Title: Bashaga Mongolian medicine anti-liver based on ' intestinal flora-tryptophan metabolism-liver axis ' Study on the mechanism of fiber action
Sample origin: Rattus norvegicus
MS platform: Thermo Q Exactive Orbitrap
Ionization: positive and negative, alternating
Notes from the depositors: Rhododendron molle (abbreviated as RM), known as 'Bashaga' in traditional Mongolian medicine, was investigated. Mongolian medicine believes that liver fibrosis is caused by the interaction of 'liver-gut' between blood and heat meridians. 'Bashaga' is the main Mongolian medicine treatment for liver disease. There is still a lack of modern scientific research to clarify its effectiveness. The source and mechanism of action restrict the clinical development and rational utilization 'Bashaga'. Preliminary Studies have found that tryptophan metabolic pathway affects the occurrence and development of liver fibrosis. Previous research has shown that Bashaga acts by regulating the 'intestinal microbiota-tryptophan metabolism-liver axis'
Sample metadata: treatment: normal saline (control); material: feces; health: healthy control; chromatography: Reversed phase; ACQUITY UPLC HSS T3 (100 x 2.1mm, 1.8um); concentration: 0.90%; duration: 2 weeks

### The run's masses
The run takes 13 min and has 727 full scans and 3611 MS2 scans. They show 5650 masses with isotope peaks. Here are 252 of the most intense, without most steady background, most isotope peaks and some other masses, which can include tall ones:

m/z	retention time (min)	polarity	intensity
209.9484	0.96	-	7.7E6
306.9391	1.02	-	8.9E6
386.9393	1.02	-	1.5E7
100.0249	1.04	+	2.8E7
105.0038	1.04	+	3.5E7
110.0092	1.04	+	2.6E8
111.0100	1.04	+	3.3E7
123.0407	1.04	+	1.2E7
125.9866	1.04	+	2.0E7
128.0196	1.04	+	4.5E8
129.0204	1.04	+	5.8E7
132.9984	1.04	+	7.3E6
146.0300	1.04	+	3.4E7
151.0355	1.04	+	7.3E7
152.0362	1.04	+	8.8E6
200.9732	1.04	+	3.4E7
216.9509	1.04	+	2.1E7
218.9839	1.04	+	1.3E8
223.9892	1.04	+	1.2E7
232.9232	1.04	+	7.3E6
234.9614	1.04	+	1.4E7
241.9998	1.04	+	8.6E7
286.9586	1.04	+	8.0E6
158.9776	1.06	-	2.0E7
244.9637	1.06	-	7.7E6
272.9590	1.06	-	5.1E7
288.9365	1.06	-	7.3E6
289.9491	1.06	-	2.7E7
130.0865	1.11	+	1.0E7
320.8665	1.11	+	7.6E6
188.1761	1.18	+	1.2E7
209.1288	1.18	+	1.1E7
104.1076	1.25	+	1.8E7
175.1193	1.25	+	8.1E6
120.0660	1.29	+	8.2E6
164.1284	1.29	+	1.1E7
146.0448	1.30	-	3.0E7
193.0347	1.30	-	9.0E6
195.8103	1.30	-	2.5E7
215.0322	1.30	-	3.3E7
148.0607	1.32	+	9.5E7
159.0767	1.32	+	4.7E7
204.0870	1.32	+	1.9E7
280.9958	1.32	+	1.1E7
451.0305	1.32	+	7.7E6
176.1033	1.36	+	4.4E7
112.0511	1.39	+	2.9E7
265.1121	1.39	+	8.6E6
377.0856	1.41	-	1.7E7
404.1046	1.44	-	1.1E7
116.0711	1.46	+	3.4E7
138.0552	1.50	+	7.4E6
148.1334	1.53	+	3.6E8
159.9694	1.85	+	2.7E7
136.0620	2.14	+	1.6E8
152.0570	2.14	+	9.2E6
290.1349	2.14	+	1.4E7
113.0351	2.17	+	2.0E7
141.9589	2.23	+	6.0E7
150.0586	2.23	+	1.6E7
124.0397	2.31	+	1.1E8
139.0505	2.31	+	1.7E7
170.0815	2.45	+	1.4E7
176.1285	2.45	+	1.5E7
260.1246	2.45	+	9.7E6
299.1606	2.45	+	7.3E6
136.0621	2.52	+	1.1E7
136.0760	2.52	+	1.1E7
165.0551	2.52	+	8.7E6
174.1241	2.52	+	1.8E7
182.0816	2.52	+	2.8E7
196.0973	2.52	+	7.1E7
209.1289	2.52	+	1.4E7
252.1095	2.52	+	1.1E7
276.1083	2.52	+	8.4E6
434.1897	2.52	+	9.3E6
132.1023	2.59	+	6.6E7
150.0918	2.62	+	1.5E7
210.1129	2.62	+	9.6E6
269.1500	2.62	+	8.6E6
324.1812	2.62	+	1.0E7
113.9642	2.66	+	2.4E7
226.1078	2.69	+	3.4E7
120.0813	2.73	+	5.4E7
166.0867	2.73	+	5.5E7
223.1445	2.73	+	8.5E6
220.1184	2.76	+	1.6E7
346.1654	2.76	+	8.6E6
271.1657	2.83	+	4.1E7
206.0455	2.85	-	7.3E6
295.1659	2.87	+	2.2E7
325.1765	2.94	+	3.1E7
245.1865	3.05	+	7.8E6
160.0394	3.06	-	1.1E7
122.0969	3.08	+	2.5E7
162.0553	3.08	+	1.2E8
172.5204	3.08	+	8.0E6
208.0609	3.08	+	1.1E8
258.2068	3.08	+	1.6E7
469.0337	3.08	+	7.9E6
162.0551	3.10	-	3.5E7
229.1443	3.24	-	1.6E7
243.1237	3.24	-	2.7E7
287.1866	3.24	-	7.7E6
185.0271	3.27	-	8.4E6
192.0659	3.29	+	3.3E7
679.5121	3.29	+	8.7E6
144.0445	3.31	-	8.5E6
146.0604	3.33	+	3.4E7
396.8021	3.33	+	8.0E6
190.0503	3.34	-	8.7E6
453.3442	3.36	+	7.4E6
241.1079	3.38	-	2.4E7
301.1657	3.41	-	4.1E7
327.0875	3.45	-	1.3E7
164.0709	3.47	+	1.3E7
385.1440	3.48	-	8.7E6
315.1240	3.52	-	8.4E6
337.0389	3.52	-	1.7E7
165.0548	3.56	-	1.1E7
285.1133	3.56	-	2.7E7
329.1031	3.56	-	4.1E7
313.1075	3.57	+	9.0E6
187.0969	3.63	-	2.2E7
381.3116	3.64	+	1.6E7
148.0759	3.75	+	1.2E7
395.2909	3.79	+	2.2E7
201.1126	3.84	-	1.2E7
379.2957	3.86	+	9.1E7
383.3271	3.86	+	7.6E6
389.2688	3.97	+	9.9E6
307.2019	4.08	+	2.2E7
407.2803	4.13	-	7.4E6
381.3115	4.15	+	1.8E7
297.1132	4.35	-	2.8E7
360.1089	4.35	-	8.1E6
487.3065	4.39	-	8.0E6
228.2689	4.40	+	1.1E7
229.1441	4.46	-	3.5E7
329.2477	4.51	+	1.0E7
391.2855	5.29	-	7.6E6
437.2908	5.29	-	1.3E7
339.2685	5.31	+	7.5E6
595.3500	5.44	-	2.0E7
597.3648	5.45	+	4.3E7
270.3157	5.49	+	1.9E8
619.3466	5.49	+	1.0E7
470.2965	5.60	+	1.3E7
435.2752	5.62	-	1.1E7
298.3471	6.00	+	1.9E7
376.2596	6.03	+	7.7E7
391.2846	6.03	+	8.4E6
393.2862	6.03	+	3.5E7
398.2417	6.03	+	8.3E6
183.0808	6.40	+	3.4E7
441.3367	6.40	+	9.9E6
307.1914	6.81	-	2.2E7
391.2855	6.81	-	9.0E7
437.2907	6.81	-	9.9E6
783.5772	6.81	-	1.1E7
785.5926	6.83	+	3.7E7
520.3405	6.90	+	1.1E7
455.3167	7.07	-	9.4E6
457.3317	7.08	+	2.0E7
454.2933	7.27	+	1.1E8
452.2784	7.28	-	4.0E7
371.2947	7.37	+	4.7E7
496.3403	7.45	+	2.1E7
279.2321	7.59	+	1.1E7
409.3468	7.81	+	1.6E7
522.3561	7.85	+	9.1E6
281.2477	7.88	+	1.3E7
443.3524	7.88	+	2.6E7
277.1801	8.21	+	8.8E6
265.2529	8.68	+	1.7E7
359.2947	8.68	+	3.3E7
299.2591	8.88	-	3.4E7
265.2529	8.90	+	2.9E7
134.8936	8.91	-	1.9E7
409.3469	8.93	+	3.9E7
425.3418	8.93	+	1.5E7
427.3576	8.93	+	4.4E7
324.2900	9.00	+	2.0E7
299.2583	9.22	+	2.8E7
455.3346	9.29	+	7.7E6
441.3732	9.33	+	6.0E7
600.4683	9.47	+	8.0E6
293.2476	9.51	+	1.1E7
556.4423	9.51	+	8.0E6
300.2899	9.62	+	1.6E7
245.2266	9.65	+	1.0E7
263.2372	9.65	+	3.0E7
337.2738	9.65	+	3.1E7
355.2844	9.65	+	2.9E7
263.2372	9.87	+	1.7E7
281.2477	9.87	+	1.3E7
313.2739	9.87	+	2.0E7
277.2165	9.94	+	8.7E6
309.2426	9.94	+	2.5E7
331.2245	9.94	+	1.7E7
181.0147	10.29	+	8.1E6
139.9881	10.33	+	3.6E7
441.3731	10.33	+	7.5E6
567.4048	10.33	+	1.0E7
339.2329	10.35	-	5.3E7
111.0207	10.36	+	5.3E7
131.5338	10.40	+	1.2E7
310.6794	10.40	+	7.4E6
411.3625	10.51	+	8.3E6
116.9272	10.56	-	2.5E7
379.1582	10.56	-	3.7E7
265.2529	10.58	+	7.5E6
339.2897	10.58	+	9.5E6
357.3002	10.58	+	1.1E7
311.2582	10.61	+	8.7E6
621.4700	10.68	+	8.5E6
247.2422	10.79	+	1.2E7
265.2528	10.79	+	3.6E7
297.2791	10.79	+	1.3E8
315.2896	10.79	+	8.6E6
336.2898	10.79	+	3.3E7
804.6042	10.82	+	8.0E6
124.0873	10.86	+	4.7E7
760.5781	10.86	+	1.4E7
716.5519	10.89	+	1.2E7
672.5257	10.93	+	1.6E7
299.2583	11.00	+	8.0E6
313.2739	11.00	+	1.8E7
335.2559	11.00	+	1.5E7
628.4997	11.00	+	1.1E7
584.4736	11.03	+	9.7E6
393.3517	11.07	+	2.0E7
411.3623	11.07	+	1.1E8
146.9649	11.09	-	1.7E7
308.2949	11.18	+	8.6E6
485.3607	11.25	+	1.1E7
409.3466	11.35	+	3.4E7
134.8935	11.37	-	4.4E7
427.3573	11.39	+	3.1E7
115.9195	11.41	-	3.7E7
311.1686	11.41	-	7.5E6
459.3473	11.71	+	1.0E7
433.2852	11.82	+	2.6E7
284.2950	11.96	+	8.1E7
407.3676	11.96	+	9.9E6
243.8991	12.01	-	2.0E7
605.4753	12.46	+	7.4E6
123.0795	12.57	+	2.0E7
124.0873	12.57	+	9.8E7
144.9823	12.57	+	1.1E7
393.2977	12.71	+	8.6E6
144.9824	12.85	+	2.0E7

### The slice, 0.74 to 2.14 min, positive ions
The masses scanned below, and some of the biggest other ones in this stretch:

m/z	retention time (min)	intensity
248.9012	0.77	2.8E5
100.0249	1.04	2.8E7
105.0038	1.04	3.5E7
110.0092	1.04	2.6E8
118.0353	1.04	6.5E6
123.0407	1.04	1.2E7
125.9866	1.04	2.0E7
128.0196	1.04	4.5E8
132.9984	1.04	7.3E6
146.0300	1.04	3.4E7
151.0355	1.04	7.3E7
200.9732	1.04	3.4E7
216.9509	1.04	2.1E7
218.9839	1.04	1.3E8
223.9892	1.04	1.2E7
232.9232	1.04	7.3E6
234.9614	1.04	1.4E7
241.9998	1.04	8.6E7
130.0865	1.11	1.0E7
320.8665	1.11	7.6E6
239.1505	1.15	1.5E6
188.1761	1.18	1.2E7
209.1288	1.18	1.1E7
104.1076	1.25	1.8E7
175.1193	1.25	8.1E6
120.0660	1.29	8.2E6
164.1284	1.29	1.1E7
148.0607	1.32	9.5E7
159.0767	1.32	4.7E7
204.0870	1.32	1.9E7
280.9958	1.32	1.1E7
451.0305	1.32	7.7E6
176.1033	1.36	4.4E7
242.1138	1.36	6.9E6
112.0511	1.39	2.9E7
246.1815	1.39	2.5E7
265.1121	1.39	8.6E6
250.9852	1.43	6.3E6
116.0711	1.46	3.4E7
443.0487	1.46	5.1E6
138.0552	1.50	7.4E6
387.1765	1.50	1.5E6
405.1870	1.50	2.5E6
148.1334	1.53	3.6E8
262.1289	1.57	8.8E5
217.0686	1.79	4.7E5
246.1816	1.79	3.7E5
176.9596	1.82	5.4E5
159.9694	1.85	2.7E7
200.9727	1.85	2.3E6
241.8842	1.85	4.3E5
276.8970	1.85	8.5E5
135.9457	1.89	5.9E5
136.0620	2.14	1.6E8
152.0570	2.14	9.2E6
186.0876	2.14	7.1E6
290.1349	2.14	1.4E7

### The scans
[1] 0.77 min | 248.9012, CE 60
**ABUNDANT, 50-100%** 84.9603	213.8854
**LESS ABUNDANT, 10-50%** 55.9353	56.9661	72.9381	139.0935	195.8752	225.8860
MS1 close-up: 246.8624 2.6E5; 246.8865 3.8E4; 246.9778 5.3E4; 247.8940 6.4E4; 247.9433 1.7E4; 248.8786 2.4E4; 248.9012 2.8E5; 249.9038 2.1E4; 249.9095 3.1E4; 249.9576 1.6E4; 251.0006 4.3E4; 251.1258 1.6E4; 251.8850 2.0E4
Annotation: Reads as inorganic or metal-containing ion. Confidence 0.80.

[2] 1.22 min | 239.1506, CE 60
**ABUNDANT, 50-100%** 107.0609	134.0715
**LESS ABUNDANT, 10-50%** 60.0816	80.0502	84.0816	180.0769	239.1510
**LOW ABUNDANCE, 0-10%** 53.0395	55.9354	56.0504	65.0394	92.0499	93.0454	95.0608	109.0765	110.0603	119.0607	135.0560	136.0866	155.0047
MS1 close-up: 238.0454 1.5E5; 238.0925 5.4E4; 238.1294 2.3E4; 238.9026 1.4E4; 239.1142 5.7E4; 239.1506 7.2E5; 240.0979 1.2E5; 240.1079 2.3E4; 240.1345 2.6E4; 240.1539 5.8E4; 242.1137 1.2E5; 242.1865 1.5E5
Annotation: Composition C11H19N4O2+; not identified further. A better scan would help confirm this. Confidence 0.91.
Peak assignments: m/z 60.0816 C3H10N+; m/z 65.0394 C5H5+; m/z 80.0502 C5H6N+; m/z 84.0816 C5H10N+; m/z 93.0454 C5H5N2+; m/z 107.0609 C6H7N2+; m/z 119.0607 C7H7N2+; m/z 134.0715 C7H8N3+; m/z 180.0769 C8H10N3O2+ (loss of C3H9N); m/z 239.1510 precursor

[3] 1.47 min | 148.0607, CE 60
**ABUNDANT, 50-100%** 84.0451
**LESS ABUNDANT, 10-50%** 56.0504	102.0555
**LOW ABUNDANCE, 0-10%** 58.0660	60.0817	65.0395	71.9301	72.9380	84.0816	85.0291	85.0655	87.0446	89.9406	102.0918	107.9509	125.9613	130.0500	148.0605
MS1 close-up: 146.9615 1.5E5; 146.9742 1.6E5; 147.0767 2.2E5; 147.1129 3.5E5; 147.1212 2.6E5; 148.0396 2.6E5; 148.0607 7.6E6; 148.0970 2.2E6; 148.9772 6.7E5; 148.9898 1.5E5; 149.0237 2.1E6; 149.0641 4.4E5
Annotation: Formula C5H9NO4, ion [M+H]+. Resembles glutamic acid (O=C(O)CCC(N)C(=O)O) but not peak for peak; possibly an isomer.
Peak assignments: m/z 56.0504 C3H6N+ (loss of C2H4O4); m/z 84.0451 C4H6NO+ (loss of CH2O2 + H2O); m/z 85.0291 C4H5O2+ (loss of CH5NO2); m/z 102.0555 C4H8NO2+ (loss of CH2O2); m/z 130.0500 C5H8NO3+ (loss of H2O); m/z 148.0605 precursor

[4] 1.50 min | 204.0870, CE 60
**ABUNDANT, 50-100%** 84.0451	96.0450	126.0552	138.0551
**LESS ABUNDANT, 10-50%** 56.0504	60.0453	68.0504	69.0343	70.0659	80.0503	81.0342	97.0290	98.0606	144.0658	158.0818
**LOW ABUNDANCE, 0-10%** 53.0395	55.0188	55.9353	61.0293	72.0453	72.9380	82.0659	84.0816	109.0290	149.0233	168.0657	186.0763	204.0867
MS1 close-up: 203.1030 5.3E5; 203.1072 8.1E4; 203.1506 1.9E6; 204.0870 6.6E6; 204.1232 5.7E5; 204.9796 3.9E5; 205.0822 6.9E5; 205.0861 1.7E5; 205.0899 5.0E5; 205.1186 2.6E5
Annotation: Composition C8H14NO5+; not identified further. Confidence 1.00.
Peak assignments: m/z 53.0395 C4H5+; m/z 55.0188 C3H3O+; m/z 56.0504 C3H6N+; m/z 60.0453 C2H6NO+; m/z 61.0293 C2H5O2+; m/z 68.0504 C4H6N+; m/z 69.0343 C4H5O+; m/z 70.0659 C4H8N+; m/z 72.0453 C3H6NO+; m/z 80.0503 C5H6N+; m/z 81.0342 C5H5O+; m/z 82.0659 C5H8N+; m/z 84.0451 C4H6NO+; m/z 84.0816 C5H10N+; m/z 96.0450 C5H6NO+; m/z 97.0290 C5H5O2+; m/z 98.0606 C5H8NO+; m/z 109.0290 C6H5O2+; m/z 126.0552 C6H8NO2+ (loss of C2H6O3); m/z 138.0551 C7H8NO2+; m/z 144.0658 C6H10NO3+ (loss of C2H4O2); m/z 158.0818 C7H12NO3+ (loss of CH2O2); m/z 168.0657 C8H10NO3+ (loss of 2 H2O); m/z 186.0763 C8H12NO4+ (loss of H2O); m/z 204.0867 precursor

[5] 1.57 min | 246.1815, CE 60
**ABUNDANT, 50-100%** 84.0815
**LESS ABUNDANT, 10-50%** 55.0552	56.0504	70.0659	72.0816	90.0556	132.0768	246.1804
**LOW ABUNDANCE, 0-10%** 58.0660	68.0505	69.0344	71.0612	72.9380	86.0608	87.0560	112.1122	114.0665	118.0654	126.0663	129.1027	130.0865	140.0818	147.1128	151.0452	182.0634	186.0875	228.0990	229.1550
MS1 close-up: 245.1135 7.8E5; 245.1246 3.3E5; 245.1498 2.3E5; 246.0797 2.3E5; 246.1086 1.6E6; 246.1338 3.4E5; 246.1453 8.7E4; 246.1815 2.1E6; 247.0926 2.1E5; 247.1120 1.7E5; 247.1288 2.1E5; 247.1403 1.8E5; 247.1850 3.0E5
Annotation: Likely formula C11H23N3O3 ([M+H]+, ion C11H24N3O3+). Confidence 0.95.
Candidates for C11H23N3O3 [M+H]+, with the chance of each: N8-succinylspermidine, NCCCNCCCCNC(=O)CCC(=O)O 0.21; none of these 0.79
Peak assignments: m/z 55.0552 C4H7+; m/z 56.0504 C3H6N+; m/z 58.0660 C3H8N+; m/z 68.0505 C4H6N+; m/z 69.0344 C4H5O+; m/z 70.0659 C4H8N+; m/z 71.0612 C3H7N2+; m/z 72.0816 C4H10N+; m/z 84.0815 C5H10N+; m/z 86.0608 C4H8NO+; m/z 87.0560 C3H7N2O+; m/z 90.0556 C3H8NO2+; m/z 112.1122 C7H14N+; m/z 114.0665 C4H8N3O+; m/z 118.0654 C8H8N+; m/z 126.0663 C5H8N3O+; m/z 129.1027 C6H13N2O+; m/z 130.0865 C6H12NO2+; m/z 132.0768 C4H10N3O2+; m/z 147.1128 C6H15N2O2+ (loss of C5H9NO); m/z 246.1804 precursor

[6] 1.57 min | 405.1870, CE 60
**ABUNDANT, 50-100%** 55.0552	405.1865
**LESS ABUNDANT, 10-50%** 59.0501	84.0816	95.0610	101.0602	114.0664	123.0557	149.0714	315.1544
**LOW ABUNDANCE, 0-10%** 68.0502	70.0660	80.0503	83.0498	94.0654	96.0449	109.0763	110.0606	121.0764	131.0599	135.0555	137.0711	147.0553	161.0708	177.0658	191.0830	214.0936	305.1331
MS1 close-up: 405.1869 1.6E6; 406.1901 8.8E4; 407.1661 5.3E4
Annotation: Small ions: 123.0557 C6H7N2O+, 114.0664 C4H8N3O+, 109.0763 C6H9N2+, 101.0602 C5H9O2+, 95.0610 C5H7N2+, 94.0654 C6H8N+, 84.0816 C5H10N+, 83.0498 C5H7O+, 80.0503 C5H6N+, 70.0660 C4H8N+, 68.0502 C4H6N+.

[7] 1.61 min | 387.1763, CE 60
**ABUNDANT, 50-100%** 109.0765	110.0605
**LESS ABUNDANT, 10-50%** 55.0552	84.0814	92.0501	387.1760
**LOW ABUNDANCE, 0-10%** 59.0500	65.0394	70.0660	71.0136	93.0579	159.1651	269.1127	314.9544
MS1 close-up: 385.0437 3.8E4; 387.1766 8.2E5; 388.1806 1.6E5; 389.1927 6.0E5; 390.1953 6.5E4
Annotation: Small ions: 110.0605 C6H8NO+, 109.0765 C6H9N2+, 92.0501 C6H6N+, 84.0814 C5H10N+, 70.0660 C4H8N+, 65.0394 C5H5+.

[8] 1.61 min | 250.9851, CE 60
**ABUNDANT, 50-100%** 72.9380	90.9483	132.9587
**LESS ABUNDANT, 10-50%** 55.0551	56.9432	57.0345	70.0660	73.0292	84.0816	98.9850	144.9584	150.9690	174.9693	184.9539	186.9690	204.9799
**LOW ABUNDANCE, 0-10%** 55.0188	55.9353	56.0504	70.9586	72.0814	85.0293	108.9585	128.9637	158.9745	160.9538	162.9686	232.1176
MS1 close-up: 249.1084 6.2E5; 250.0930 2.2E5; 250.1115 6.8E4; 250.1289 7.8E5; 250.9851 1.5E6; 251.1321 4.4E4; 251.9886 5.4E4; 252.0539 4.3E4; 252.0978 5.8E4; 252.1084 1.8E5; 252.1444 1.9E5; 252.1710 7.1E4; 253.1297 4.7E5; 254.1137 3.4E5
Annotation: Reads as inorganic or metal-containing ion. Confidence 0.80.

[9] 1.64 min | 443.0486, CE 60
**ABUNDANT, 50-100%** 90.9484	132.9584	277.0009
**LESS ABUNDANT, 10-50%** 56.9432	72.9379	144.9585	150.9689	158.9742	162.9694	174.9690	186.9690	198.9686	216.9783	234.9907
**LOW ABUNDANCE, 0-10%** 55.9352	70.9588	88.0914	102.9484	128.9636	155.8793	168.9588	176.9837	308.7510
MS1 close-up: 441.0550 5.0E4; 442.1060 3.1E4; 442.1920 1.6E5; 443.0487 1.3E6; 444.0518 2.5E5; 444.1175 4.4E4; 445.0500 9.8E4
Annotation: Reads as inorganic or metal-containing ion. Confidence 0.80.

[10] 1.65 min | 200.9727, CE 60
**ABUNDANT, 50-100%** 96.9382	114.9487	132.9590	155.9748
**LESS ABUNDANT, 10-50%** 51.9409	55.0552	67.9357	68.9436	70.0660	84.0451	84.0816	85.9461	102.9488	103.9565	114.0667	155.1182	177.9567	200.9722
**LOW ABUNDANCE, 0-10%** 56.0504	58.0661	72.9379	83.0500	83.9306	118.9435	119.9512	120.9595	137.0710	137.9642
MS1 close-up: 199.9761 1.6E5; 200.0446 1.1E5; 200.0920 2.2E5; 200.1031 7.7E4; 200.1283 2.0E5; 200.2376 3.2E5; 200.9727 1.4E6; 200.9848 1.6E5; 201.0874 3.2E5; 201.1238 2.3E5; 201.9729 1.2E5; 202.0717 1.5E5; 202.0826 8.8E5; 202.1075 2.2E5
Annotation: Reads as inorganic or metal-containing ion. Confidence 0.80.

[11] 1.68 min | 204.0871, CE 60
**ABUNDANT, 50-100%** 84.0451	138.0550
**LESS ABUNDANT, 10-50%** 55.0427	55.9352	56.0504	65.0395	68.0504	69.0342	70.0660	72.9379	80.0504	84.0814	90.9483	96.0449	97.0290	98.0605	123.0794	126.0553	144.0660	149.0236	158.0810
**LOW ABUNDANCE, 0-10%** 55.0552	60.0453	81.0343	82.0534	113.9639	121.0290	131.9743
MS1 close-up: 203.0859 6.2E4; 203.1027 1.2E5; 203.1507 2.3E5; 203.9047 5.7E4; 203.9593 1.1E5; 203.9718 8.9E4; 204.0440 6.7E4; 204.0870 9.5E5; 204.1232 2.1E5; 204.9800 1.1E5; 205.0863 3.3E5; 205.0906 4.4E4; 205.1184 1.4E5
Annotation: Tentatively N-acetylglucosamine, CC(=O)NC1C(O)OC(CO)C(O)C1O or a related isomer (C8H15NO6, [M+H-H2O]+). Confidence 0.58.
Candidates for C8H15NO6 [M+H-H2O]+, with the chance of each: N-acetylglucosamine, CC(=O)NC1C(O)OC(CO)C(O)C1O 0.28; N-Acetyl-D-Mannosamine, CC(=O)NC(C=O)C(O)C(O)C(O)CO 0.05; none of these 0.67
Peak assignments: m/z 55.0552 C4H7+; m/z 56.0504 C3H6N+; m/z 60.0453 C2H6NO+; m/z 65.0395 C5H5+; m/z 68.0504 C4H6N+; m/z 69.0342 C4H5O+; m/z 70.0660 C4H8N+; m/z 80.0504 C5H6N+; m/z 81.0343 C5H5O+; m/z 84.0451 C4H6NO+; m/z 84.0814 C5H10N+; m/z 96.0449 C5H6NO+; m/z 97.0290 C5H5O2+; m/z 98.0605 C5H8NO+; m/z 121.0290 C7H5O2+; m/z 126.0553 C6H8NO2+ (loss of C2H6O3); m/z 138.0550 C7H8NO2+; m/z 144.0660 C6H10NO3+ (loss of C2H4O2)

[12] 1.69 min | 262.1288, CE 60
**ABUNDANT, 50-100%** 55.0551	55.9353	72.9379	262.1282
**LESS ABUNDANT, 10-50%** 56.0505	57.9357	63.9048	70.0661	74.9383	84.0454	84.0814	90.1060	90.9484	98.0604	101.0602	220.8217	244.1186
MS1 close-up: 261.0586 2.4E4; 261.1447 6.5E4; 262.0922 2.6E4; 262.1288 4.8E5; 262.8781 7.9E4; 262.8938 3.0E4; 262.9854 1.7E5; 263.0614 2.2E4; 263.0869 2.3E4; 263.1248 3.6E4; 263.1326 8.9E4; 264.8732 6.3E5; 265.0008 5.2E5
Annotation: Losses from the precursor: H2O to 244.1186. Small ions: 101.0602 C5H9O2+, 98.0604 C5H8NO+, 84.0814 C5H10N+, 84.0454 C4H6NO+.

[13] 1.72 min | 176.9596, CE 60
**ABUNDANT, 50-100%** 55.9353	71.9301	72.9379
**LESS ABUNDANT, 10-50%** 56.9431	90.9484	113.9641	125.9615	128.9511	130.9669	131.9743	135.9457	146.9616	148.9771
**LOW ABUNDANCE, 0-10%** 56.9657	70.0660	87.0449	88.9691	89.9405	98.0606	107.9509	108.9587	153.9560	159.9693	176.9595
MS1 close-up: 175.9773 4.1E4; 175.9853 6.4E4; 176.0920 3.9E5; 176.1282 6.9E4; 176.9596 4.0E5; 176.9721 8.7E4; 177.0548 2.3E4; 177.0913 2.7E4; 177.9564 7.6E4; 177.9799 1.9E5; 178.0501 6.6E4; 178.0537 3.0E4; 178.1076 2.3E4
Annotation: Reads as inorganic or metal-containing ion. Confidence 0.80.

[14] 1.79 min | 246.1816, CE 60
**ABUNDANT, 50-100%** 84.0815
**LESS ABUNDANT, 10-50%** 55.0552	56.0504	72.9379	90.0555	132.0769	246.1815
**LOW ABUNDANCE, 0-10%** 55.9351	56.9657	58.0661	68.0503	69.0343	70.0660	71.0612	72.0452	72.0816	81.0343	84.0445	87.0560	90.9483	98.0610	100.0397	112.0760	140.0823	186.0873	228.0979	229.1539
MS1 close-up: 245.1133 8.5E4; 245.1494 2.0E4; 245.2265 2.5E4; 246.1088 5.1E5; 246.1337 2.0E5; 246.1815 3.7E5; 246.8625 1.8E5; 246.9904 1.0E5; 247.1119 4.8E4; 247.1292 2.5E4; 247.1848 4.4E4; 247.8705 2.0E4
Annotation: Likely formula C11H23N3O3 ([M+H]+, ion C11H24N3O3+). Confidence 0.83. The spectrum may be mixed.
Candidates for C11H23N3O3 [M+H]+, with the chance of each: N8-succinylspermidine, NCCCNCCCCNC(=O)CCC(=O)O 0.26; none of these 0.74
Peak assignments: m/z 55.0552 C4H7+; m/z 56.0504 C3H6N+; m/z 58.0661 C3H8N+; m/z 70.0660 C4H8N+; m/z 71.0612 C3H7N2+; m/z 72.0452 C3H6NO+; m/z 72.0816 C4H10N+; m/z 81.0343 C5H5O+; m/z 84.0815 C5H10N+; m/z 87.0560 C3H7N2O+; m/z 90.0555 C3H8NO2+; m/z 98.0610 C5H8NO+; m/z 100.0397 C4H6NO2+; m/z 112.0760 C6H10NO+; m/z 132.0769 C4H10N3O2+; m/z 246.1815 precursor

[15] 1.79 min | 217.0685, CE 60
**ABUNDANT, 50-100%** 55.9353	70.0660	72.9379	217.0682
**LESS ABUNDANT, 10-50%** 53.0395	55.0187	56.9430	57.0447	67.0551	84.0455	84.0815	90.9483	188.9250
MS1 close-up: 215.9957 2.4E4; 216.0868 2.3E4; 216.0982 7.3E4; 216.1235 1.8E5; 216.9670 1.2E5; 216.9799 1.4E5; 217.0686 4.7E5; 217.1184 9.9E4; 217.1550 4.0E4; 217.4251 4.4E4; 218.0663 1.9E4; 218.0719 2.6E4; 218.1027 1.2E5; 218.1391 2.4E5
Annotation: Small ions: 70.0660 C4H8N+, 67.0551 C5H7+, 57.0447 C2H5N2+. The spectrum may be mixed.

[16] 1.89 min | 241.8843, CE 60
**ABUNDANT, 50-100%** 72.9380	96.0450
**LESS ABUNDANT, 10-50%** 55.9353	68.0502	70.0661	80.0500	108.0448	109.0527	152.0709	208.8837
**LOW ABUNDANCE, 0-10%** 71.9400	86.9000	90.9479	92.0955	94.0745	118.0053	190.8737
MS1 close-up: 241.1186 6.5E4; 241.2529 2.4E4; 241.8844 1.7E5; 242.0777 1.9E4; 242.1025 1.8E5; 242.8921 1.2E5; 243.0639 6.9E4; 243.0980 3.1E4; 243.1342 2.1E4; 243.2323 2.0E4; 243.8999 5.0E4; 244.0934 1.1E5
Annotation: Reads as inorganic or metal-containing ion. A better scan would help confirm this. Confidence 0.78. The spectrum may be mixed.

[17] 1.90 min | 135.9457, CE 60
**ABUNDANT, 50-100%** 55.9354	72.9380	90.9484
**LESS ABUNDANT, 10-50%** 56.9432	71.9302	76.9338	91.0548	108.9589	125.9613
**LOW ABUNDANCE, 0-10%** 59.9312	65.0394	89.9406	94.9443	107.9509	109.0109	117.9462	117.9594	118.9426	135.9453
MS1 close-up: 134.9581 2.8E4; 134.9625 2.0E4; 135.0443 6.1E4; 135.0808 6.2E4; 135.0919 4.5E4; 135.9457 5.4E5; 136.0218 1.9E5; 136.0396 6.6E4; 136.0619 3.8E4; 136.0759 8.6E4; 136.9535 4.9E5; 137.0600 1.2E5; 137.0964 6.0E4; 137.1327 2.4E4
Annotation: Reads as inorganic or metal-containing ion. Confidence 0.80.

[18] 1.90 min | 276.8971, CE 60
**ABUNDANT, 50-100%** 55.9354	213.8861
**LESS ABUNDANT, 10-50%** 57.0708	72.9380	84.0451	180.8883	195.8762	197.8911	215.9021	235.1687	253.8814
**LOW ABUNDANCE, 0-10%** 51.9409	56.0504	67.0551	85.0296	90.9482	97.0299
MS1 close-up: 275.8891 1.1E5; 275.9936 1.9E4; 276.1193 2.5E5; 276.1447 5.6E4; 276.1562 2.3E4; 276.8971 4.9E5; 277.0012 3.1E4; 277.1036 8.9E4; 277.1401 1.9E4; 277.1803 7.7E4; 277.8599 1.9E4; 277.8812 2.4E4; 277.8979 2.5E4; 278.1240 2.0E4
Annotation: Reads as inorganic or metal-containing ion. Confidence 0.80. The spectrum may be mixed.

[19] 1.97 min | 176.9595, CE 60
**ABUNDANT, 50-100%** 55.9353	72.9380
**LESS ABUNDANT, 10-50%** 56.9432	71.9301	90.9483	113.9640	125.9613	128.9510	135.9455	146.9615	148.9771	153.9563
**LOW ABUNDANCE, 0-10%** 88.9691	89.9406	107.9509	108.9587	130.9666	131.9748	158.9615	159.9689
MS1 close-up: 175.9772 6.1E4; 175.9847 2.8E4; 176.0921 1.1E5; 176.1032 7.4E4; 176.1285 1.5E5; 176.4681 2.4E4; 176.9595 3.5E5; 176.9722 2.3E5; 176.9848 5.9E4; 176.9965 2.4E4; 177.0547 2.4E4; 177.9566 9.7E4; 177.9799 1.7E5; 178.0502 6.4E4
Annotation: Reads as inorganic or metal-containing ion. Confidence 0.80. The spectrum may be mixed.

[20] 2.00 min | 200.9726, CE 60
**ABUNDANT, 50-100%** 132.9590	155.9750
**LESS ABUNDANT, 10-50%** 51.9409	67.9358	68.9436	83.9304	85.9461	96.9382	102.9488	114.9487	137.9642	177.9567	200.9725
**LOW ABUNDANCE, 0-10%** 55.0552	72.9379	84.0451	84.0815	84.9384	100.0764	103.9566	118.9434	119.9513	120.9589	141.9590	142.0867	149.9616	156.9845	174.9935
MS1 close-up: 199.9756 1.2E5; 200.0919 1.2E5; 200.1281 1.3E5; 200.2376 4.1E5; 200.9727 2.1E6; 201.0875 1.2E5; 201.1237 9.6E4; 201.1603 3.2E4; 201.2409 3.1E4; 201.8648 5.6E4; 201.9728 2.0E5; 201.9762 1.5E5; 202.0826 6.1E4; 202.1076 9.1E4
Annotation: Reads as inorganic or metal-containing ion. Confidence 0.80.

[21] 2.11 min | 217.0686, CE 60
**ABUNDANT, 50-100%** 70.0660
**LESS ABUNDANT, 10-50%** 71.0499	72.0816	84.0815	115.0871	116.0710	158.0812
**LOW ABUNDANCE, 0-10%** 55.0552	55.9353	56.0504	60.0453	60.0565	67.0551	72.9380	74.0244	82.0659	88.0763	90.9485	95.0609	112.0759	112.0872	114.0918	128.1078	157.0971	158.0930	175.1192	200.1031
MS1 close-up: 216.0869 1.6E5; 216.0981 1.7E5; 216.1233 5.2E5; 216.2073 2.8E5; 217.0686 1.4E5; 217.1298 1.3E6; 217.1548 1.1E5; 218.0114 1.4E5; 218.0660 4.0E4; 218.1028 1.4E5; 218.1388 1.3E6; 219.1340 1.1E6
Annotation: Small ions: 112.0759 C6H10NO+, 74.0244 C2H4NO2+, 71.0499 C4H7O+, 70.0660 C4H8N+, 56.0504 C3H6N+. The spectrum may be mixed.

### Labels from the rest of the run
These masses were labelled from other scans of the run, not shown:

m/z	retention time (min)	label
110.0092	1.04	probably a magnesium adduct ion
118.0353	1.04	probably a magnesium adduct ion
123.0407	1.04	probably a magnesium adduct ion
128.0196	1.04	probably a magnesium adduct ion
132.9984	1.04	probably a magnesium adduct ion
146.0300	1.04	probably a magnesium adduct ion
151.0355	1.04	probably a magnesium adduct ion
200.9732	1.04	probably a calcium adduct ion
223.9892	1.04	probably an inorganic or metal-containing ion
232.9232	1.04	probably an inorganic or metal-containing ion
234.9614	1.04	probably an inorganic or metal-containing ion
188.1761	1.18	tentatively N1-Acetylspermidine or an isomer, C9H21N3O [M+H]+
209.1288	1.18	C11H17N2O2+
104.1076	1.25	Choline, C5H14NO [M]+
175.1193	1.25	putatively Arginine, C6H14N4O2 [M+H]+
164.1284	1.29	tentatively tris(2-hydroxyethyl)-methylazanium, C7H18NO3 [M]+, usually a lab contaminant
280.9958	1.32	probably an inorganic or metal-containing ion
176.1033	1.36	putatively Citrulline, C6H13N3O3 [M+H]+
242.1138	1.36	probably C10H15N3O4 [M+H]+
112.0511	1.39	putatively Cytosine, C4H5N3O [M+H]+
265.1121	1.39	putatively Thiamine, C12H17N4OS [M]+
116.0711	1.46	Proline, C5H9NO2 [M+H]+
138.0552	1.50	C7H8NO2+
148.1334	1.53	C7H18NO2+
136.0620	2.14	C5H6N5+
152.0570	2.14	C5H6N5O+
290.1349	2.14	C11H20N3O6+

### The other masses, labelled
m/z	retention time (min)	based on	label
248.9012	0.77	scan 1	probably an inorganic or metal-containing ion
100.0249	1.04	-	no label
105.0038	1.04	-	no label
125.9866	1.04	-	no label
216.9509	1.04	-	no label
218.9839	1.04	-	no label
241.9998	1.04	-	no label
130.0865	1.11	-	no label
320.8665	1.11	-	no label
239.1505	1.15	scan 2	probably C11H19N4O2+
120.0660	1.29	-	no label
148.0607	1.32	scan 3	tentatively glutamic acid or an isomer, C5H9NO4 [M+H]+
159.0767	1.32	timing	probably [M+H-NH3]+ of the molecule that gives 176.1033 (putatively Citrulline)
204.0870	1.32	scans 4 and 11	tentatively N-acetylglucosamine or an isomer, C8H15NO6 [M+H-H2O]+
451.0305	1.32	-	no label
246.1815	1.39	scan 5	probably C11H23N3O3 [M+H]+
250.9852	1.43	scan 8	probably an inorganic or metal-containing ion
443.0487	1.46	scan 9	probably an inorganic or metal-containing ion
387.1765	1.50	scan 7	no label
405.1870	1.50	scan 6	no label
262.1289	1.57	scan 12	no label
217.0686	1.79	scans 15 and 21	no label
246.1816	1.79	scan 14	probably C11H23N3O3 [M+H]+ (the spectrum may be mixed)
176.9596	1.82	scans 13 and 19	probably an inorganic or metal-containing ion
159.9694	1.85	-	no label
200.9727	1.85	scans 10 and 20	probably an inorganic or metal-containing ion
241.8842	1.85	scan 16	probably an inorganic or metal-containing ion
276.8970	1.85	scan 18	probably an inorganic or metal-containing ion
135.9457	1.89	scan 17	probably an inorganic or metal-containing ion
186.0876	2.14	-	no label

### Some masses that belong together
- At 1.36 min, 2 masses probably come from one molecule, putatively Citrulline (C6H13N3O3): 176.1033 [M+H]+ and 159.0767 [M+H-NH3]+.